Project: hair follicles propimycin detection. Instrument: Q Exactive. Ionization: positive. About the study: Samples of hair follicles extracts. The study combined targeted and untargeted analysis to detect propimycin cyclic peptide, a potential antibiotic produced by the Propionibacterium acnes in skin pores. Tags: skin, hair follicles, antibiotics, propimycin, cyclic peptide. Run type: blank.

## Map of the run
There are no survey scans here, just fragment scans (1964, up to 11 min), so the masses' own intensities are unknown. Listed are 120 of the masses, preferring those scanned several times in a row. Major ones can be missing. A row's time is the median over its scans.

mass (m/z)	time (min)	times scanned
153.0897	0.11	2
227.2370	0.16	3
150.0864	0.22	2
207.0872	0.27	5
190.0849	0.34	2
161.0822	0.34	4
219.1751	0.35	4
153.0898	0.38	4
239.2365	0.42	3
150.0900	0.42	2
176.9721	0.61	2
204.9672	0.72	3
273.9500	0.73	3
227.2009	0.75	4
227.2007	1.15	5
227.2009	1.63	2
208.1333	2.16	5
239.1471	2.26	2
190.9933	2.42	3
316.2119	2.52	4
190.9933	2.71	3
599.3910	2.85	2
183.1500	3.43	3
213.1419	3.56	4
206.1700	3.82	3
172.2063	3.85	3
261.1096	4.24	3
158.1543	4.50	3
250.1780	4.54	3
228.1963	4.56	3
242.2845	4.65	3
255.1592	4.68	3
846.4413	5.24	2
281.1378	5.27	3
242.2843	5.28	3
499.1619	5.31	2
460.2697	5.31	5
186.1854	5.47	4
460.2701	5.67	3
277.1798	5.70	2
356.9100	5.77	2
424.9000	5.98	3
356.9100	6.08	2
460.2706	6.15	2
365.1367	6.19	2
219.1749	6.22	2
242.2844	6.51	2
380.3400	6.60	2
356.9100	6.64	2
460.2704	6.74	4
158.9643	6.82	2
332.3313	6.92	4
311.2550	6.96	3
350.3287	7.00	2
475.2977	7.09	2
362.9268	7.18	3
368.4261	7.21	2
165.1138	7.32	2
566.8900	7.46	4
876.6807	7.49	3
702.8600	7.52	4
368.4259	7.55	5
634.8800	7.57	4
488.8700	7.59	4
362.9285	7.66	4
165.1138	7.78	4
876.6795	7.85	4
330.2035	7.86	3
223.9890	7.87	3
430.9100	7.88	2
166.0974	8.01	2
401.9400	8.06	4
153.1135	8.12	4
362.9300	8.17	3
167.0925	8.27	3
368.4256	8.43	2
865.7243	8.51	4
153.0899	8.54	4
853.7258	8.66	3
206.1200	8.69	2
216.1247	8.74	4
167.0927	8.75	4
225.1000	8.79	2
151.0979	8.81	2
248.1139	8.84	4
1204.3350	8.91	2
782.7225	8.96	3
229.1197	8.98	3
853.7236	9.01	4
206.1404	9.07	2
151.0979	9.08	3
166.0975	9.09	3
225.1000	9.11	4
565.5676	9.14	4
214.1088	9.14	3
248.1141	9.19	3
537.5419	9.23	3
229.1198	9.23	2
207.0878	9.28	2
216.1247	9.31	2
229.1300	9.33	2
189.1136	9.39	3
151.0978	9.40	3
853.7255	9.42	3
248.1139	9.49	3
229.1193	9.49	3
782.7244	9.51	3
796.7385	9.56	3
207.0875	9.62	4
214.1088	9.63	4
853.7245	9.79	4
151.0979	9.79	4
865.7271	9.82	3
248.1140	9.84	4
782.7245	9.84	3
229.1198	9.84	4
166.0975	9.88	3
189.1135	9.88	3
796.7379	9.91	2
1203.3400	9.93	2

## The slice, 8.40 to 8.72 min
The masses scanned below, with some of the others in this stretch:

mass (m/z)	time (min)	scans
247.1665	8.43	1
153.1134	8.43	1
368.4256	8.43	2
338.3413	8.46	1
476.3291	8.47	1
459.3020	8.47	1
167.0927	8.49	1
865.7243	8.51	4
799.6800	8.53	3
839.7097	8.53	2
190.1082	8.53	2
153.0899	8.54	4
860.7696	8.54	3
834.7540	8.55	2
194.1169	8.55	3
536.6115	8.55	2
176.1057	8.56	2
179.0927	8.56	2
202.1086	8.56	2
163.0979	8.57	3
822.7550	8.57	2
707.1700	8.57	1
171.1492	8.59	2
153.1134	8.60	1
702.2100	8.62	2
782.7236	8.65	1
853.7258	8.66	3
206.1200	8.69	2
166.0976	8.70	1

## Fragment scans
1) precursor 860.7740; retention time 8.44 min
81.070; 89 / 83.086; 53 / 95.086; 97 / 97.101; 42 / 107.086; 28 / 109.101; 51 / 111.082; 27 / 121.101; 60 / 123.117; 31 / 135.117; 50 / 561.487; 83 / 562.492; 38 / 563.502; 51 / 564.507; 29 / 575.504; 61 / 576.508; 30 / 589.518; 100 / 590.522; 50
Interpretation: Composition C54H102NO6+; not identified further. Class: Glycerolipids.
Annotated peaks: 589.518 C38H69O4+; 575.504 C37H67O4+; 563.502 C36H67O4+; 561.487 C36H65O4+; 135.117 C10H15+; 123.117 C9H15+; 121.101 C9H13+; 111.082 C7H11O+; 109.101 C8H13+; 107.086 C8H11+; 97.101 C7H13+; 95.086 C7H11+; 83.086 C6H11+; 81.070 C6H9+

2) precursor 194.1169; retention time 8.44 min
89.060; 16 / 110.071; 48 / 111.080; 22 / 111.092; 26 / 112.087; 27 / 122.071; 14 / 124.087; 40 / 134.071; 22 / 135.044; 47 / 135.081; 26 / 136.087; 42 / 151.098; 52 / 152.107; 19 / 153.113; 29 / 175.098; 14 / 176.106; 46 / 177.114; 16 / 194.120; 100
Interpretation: Best ion formula, uncertain: C11H16NO2+.
Annotated peaks: 176.106 C11H14NO+ (H2O lost); 152.107 C9H14NO+ (C2H2O lost); 135.081 C9H11O+ (C2H5NO lost); 135.044 C8H7O2+ (C3H9N lost); 111.080 C7H11O+ (C4H5NO lost)

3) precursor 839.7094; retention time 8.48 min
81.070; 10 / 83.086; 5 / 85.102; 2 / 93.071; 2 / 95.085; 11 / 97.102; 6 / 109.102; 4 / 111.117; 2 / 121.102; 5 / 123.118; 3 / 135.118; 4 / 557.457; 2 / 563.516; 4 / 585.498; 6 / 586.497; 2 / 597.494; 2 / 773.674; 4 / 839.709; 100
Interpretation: Best ion formula, uncertain: C52H96NaO6+.
Annotated peaks: 839.709 C52H96NaO6+ (precursor); 563.516 C38H68NaO+; 135.118 C10H15+; 123.118 C9H15+; 121.102 C9H13+; 111.117 C8H15+; 109.102 C8H13+; 97.102 C7H13+; 95.085 C7H11+; 93.071 C7H9+; 85.102 C6H13+; 83.086 C6H11+; 81.070 C6H9+

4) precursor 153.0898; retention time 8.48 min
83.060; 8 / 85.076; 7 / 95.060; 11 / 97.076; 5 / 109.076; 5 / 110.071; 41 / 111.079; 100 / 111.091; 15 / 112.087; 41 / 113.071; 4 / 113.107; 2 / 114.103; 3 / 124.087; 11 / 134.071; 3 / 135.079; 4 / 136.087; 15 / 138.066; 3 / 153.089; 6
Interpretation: Best ion formula, uncertain: C5H9N6+. Possibly formed in the source.

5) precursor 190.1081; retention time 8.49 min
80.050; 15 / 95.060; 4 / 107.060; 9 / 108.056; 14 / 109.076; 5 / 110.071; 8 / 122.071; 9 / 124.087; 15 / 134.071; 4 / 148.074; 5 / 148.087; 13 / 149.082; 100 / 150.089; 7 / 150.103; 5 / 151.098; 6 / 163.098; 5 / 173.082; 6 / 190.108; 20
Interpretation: Composition C9H12N5+; not identified further.
Annotated peaks: 190.108 C9H12N5+ (precursor); 173.082 C9H9N4+ (NH3 lost); 163.098 C8H11N4+ (HCN lost); 151.098 C7H11N4+ (C2HN lost); 150.103 C8H12N3+ (CN2 lost); 149.082 C7H9N4+ (C2H3N lost); 148.087 C8H10N3+ (CH2N2 lost); 124.087 C6H10N3+ (C3H2N2 lost); 122.071 C6H8N3+ (C3H4N2 lost); 110.071 C5H8N3+ (C4H4N2 lost); 109.076 C6H9N2+ (C3H3N3 lost); 108.056 C5H6N3+ (C4H6N2 lost); 107.060 C6H7N2+ (C3H5N3 lost); 80.050 C5H6N+ (C4H6N4 lost)

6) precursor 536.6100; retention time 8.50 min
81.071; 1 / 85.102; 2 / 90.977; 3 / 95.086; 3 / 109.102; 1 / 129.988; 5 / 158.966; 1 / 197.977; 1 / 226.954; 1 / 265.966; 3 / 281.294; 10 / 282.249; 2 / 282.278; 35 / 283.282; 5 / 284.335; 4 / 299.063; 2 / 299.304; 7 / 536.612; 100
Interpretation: Small ions: 95.086 C7H11+, 85.102 C6H13+.

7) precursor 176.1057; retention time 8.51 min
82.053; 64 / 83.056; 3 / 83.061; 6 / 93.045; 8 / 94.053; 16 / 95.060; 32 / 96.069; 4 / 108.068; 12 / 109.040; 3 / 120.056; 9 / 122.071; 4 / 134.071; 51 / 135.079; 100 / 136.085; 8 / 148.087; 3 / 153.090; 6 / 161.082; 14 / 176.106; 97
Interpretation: Best ion formula, uncertain: C11H14NO+. Another ion of the same compound would help confirm this.
Annotated peaks: 176.106 C11H14NO+ (precursor); 135.079 C9H11O+ (C2H3N lost)

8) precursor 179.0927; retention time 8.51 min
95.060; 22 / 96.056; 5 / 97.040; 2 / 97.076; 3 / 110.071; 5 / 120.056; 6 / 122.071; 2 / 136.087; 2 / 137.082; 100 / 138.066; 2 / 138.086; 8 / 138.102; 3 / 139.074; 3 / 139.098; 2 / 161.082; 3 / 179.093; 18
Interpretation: Ion C8H11N4O+, likely [M+H]+ of C8H10N4O; structure open.
Annotated peaks: 179.093 C8H11N4O+ (precursor); 137.082 C6H9N4+ (C2H2O lost); 120.056 C6H6N3+ (C2H5NO lost); 110.071 C5H8N3+ (C3H3NO lost); 96.056 C4H6N3+ (C4H5NO lost); 95.060 C5H7N2+ (C3H4N2O lost)

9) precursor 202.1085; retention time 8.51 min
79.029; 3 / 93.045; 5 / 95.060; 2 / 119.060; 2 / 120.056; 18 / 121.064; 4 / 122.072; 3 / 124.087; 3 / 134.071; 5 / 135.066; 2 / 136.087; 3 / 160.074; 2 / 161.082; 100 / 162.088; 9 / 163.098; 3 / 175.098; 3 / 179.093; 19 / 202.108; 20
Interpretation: Composition C10H12N5+; not identified further.
Annotated peaks: 202.108 C10H12N5+ (precursor); 161.082 C8H9N4+ (C2H3N lost); 134.071 C7H8N3+ (C3H4N2 lost); 120.056 C6H6N3+ (C4H6N2 lost); 93.045 C5H5N2+ (C5H7N3 lost)

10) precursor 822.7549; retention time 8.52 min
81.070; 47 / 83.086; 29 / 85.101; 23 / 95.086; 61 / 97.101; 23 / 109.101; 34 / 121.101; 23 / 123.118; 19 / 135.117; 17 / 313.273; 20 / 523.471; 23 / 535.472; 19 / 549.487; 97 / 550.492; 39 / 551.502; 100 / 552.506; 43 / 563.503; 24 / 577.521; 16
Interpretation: Lipid: TG 48:1 (C51H96O6, [M+NH4]+).
Annotated peaks: 577.521 C37H69O4+; 563.503 C36H67O4+; 551.502 C35H67O4+; 549.487 C35H65O4+; 535.472 C34H63O4+; 523.471 C33H63O4+; 313.273 C19H37O3+; 135.117 C10H15+; 123.118 C9H15+; 121.101 C9H13+; 109.101 C8H13+; 97.101 C7H13+; 95.086 C7H11+; 85.101 C6H13+; 83.086 C6H11+; 81.070 C6H9+

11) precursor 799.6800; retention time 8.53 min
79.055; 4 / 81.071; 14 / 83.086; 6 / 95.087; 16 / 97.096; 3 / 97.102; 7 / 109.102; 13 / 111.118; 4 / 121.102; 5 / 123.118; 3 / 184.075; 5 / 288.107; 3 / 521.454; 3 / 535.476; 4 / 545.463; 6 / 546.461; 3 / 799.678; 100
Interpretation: Small ions: 123.118 C9H15+, 121.102 C9H13+, 111.118 C8H15+, 109.102 C8H13+, 97.102 C7H13+, 95.087 C7H11+, 83.086 C6H11+, 81.071 C6H9+.

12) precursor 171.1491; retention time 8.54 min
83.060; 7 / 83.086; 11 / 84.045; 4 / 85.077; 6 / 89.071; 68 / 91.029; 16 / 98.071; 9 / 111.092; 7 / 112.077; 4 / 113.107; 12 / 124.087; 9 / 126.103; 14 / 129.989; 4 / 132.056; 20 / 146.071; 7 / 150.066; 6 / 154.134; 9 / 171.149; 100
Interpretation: Ion C9H19N2O+, likely [M+H]+ of C9H18N2O; structure open.
Annotated peaks: 171.149 C9H19N2O+ (precursor); 113.107 C6H13N2+ (C3H6O lost); 112.077 C6H10NO+ (C3H9N lost); 111.092 C6H11N2+ (C3H8O lost); 89.071 C3H9N2O+ (C6H10 lost); 85.077 C4H9N2+ (C5H10O lost); 84.045 C4H6NO+ (C5H13N lost); 83.086 C6H11+ (C3H8N2O lost); 83.060 C4H7N2+ (C5H12O lost)
Candidates for C9H18N2O [M+H]+, with the chance of each: 3-Cyclohexyl-1,1-dimethylurea, CN(C)C(=O)NC1CCCCC1 0.14; not listed 0.86

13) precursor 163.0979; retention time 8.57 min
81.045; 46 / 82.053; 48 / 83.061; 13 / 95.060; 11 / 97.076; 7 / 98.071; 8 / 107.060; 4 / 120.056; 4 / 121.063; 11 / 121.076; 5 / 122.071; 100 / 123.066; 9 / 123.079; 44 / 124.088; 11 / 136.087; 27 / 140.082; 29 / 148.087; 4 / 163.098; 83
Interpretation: Composition C8H11N4+; not identified further.
Annotated peaks: 163.098 C8H11N4+ (precursor); 136.087 C7H10N3+ (HCN lost); 124.088 C6H10N3+ (C2HN lost); 123.066 C5H7N4+ (C3H4 lost); 122.071 C6H8N3+ (C2H3N lost); 121.076 C7H9N2+ (CH2N2 lost); 120.056 C6H6N3+ (C2H5N lost); 98.071 C4H8N3+ (C4H3N lost); 97.076 C5H9N2+ (C3H2N2 lost); 95.060 C5H7N2+ (C3H4N2 lost); 83.061 C4H7N2+ (C4H4N2 lost); 81.045 C4H5N2+ (C4H6N2 lost)

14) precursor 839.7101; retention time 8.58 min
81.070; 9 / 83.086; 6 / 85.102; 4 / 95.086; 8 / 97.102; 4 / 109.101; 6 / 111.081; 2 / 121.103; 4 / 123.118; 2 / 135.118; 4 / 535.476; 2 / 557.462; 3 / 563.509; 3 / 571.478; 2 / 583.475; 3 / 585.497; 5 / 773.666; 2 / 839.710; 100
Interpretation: Best ion formula, uncertain: C52H96NaO6+.
Annotated peaks: 839.710 C52H96NaO6+ (precursor); 583.475 C36H64NaO4+; 571.478 C37H63O4+; 563.509 C36H67O4+; 557.462 C36H61O4+; 135.118 C10H15+; 123.118 C9H15+; 121.103 C9H13+; 111.081 C7H11O+; 109.101 C8H13+; 97.102 C7H13+; 95.086 C7H11+; 85.102 C6H13+; 83.086 C6H11+; 81.070 C6H9+

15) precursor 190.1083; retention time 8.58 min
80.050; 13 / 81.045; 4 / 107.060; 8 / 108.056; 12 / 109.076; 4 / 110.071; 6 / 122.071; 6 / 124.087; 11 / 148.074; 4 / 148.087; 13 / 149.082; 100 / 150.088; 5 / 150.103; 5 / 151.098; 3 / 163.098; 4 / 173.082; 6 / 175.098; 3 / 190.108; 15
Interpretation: Composition C9H12N5+; not identified further.
Annotated peaks: 190.108 C9H12N5+ (precursor); 173.082 C9H9N4+ (NH3 lost); 150.103 C8H12N3+ (CN2 lost); 149.082 C7H9N4+ (C2H3N lost); 148.087 C8H10N3+ (CH2N2 lost); 124.087 C6H10N3+ (C3H2N2 lost); 122.071 C6H8N3+ (C3H4N2 lost); 110.071 C5H8N3+ (C4H4N2 lost); 109.076 C6H9N2+ (C3H3N3 lost); 108.056 C5H6N3+ (C4H6N2 lost); 107.060 C6H7N2+ (C3H5N3 lost); 80.050 C5H6N+ (C4H6N4 lost)

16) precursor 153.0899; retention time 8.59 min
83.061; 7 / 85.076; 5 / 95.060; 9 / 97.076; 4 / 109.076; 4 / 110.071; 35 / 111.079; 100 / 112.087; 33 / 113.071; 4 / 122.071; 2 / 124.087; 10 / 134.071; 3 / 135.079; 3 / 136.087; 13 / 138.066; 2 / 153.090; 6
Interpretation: Ranked ion formulas (unconfirmed): C9H13O2+ 0.77. Precursor loses C2H2O to 111.079.

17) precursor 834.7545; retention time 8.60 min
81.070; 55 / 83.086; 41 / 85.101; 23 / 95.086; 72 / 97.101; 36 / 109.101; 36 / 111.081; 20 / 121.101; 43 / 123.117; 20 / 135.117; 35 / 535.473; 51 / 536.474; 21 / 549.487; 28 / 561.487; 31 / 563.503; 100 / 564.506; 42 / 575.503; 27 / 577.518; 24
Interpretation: Level 3: TG 49:2 | C52H96O6 | [M+NH4]+.
Annotated peaks: 577.518 C37H69O4+; 575.503 C37H67O4+; 563.503 C36H67O4+; 561.487 C36H65O4+; 549.487 C35H65O4+; 535.473 C34H63O4+; 135.117 C10H15+; 123.117 C9H15+; 121.101 C9H13+; 111.081 C7H11O+; 109.101 C8H13+; 97.101 C7H13+; 95.086 C7H11+; 85.101 C6H13+; 83.086 C6H11+; 81.070 C6H9+

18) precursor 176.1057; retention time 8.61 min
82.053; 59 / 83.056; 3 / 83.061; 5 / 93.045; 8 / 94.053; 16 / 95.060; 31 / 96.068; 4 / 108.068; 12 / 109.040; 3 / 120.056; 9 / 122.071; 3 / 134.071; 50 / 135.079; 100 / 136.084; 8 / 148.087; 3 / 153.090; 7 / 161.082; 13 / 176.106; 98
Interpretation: Best ion formula, uncertain: C11H14NO+. Another ion of the same compound would help confirm this.
Annotated peaks: 176.106 C11H14NO+ (precursor); 135.079 C9H11O+ (C2H3N lost)

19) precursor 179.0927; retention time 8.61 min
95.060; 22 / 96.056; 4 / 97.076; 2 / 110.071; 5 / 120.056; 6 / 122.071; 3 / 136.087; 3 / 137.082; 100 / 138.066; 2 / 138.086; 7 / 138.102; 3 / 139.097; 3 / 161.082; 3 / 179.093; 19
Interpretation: Ion C8H11N4O+, likely [M+H]+ of C8H10N4O; structure open.
Annotated peaks: 179.093 C8H11N4O+ (precursor); 137.082 C6H9N4+ (C2H2O lost); 120.056 C6H6N3+ (C2H5NO lost); 110.071 C5H8N3+ (C3H3NO lost); 96.056 C4H6N3+ (C4H5NO lost); 95.060 C5H7N2+ (C3H4N2O lost)

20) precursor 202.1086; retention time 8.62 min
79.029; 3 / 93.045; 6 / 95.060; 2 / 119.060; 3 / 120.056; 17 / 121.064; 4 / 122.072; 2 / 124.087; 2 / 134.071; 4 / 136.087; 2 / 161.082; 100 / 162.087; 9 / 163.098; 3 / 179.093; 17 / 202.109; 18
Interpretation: Composition C10H12N5+; not identified further.
Annotated peaks: 202.109 C10H12N5+ (precursor); 161.082 C8H9N4+ (C2H3N lost); 120.056 C6H6N3+ (C4H6N2 lost); 93.045 C5H5N2+ (C5H7N3 lost)

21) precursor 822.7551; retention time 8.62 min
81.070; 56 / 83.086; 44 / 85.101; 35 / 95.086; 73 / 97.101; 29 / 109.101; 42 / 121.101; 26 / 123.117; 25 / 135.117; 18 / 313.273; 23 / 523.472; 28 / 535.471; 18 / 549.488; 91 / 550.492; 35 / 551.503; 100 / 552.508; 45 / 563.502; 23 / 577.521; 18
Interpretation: triacylglycerol; TG 48:1; C51H96O6; [M+NH4]+.
Annotated peaks: 577.521 C37H69O4+; 563.502 C36H67O4+; 551.503 C35H67O4+; 549.488 C35H65O4+; 535.471 C34H63O4+; 523.472 C33H63O4+; 313.273 C19H37O3+; 135.117 C10H15+; 123.117 C9H15+; 121.101 C9H13+; 109.101 C8H13+; 97.101 C7H13+; 95.086 C7H11+; 85.101 C6H13+; 83.086 C6H11+; 81.070 C6H9+

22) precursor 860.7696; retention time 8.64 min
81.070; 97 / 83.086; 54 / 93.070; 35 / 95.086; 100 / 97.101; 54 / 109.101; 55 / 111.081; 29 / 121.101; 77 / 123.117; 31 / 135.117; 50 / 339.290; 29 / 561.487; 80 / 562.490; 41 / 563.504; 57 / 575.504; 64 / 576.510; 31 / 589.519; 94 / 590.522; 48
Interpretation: Composition C54H102NO6+; not identified further. A better scan would help confirm this.
Annotated peaks: 589.519 C38H69O4+; 575.504 C37H67O4+; 563.504 C36H67O4+; 562.490 C35H64NO4+; 561.487 C36H65O4+; 339.290 C21H39O3+; 135.117 C10H15+; 123.117 C9H15+; 121.101 C9H13+; 111.081 C7H11O+; 109.101 C8H13+; 97.101 C7H13+; 95.086 C7H11+; 93.070 C7H9+; 83.086 C6H11+; 81.070 C6H9+

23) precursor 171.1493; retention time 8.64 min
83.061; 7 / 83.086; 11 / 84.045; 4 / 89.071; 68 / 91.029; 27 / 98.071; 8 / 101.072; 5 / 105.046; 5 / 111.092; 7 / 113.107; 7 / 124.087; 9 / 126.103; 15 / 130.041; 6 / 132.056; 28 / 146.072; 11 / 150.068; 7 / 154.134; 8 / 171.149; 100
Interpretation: Ion C9H19N2O+, likely [M+H]+ of C9H18N2O; structure open.
Annotated peaks: 171.149 C9H19N2O+ (precursor); 113.107 C6H13N2+ (C3H6O lost); 111.092 C6H11N2+ (C3H8O lost); 101.072 C4H9N2O+ (C5H10 lost); 89.071 C3H9N2O+ (C6H10 lost); 84.045 C4H6NO+ (C5H13N lost); 83.086 C6H11+ (C3H8N2O lost); 83.061 C4H7N2+ (C5H12O lost)
Candidates for C9H18N2O [M+H]+, with the chance of each: 3-Cyclohexyl-1,1-dimethylurea, CN(C)C(=O)NC1CCCCC1 0.14; not listed 0.86

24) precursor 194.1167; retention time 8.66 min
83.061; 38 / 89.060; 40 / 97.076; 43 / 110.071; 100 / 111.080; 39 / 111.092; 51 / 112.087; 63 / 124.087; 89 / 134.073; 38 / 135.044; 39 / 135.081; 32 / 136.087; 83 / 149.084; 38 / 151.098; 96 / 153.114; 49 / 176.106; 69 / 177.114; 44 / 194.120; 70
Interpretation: Composition C11H16NO2+; not identified further.
Annotated peaks: 176.106 C11H14NO+ (H2O lost); 135.081 C9H11O+ (C2H5NO lost); 135.044 C8H7O2+ (C3H9N lost); 111.080 C7H11O+ (C4H5NO lost)

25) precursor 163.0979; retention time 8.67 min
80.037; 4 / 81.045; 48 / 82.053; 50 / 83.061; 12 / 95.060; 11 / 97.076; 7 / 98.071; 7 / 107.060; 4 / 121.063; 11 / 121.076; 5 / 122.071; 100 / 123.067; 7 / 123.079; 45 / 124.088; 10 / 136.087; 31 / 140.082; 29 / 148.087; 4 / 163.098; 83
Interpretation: Composition C8H11N4+; not identified further.
Annotated peaks: 163.098 C8H11N4+ (precursor); 136.087 C7H10N3+ (HCN lost); 124.088 C6H10N3+ (C2HN lost); 123.067 C5H7N4+ (C3H4 lost); 122.071 C6H8N3+ (C2H3N lost); 121.076 C7H9N2+ (CH2N2 lost); 98.071 C4H8N3+ (C4H3N lost); 97.076 C5H9N2+ (C3H2N2 lost); 95.060 C5H7N2+ (C3H4N2 lost); 83.061 C4H7N2+ (C4H4N2 lost); 81.045 C4H5N2+ (C4H6N2 lost)

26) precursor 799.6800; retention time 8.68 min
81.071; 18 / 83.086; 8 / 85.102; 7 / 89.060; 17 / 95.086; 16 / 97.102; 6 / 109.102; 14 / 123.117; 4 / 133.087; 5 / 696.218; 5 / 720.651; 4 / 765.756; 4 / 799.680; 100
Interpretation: Small ions: 109.102 C8H13+, 97.102 C7H13+, 95.086 C7H11+, 89.060 C4H9O2+, 85.102 C6H13+, 83.086 C6H11+, 81.071 C6H9+.

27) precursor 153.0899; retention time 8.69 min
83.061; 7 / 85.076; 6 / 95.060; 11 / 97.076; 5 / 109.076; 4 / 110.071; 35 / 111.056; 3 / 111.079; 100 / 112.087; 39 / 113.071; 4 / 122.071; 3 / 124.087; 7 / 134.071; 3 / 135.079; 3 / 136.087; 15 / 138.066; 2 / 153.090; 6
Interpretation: Ranked ion formulas (unconfirmed): C9H13O2+ 0.78. Precursor loses C2H2O to 111.079.

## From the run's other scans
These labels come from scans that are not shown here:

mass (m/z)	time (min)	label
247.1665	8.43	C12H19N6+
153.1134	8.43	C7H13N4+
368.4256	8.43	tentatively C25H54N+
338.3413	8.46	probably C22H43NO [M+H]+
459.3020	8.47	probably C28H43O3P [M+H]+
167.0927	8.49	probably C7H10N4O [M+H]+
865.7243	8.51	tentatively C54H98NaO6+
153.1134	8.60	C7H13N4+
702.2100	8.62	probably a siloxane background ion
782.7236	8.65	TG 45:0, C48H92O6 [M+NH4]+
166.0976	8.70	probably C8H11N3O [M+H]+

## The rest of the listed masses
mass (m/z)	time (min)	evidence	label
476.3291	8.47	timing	probably [M+NH4]+ of the molecule that gives 459.3020 (C28H43O3P)
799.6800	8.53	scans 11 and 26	not assigned
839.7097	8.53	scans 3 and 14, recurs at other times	tentatively C52H96NaO6+ (perhaps background, or a peak's tail)
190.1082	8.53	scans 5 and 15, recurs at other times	C9H12N5+ (perhaps background, or a peak's tail)
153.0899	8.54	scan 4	tentatively C5H9N6+
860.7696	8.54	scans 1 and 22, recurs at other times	C54H102NO6+ (perhaps background, or a peak's tail)
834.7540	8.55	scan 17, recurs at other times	TG 49:2, C52H96O6 [M+NH4]+ (perhaps background, or a peak's tail)
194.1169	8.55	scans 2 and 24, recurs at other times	tentatively C11H16NO2+ (perhaps background, or a peak's tail)
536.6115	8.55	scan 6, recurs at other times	not assigned (perhaps background, or a peak's tail)
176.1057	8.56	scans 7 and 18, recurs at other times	tentatively C11H14NO+ (perhaps background, or a peak's tail)
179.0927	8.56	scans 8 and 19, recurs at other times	probably C8H10N4O [M+H]+ (perhaps background, or a peak's tail)
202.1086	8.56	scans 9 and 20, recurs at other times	C10H12N5+ (perhaps background, or a peak's tail)
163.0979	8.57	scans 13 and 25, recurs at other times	C8H11N4+ (perhaps background, or a peak's tail)
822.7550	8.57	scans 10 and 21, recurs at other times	TG 48:1, C51H96O6 [M+NH4]+ (perhaps background, or a peak's tail)
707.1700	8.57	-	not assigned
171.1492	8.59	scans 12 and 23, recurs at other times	probably C9H18N2O [M+H]+ (perhaps background, or a peak's tail)
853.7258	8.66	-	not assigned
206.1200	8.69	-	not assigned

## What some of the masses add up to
- At 8.47 min, 2 masses probably come from one molecule, C28H43O3P: 459.3020 [M+H]+ and 476.3291 [M+NH4]+.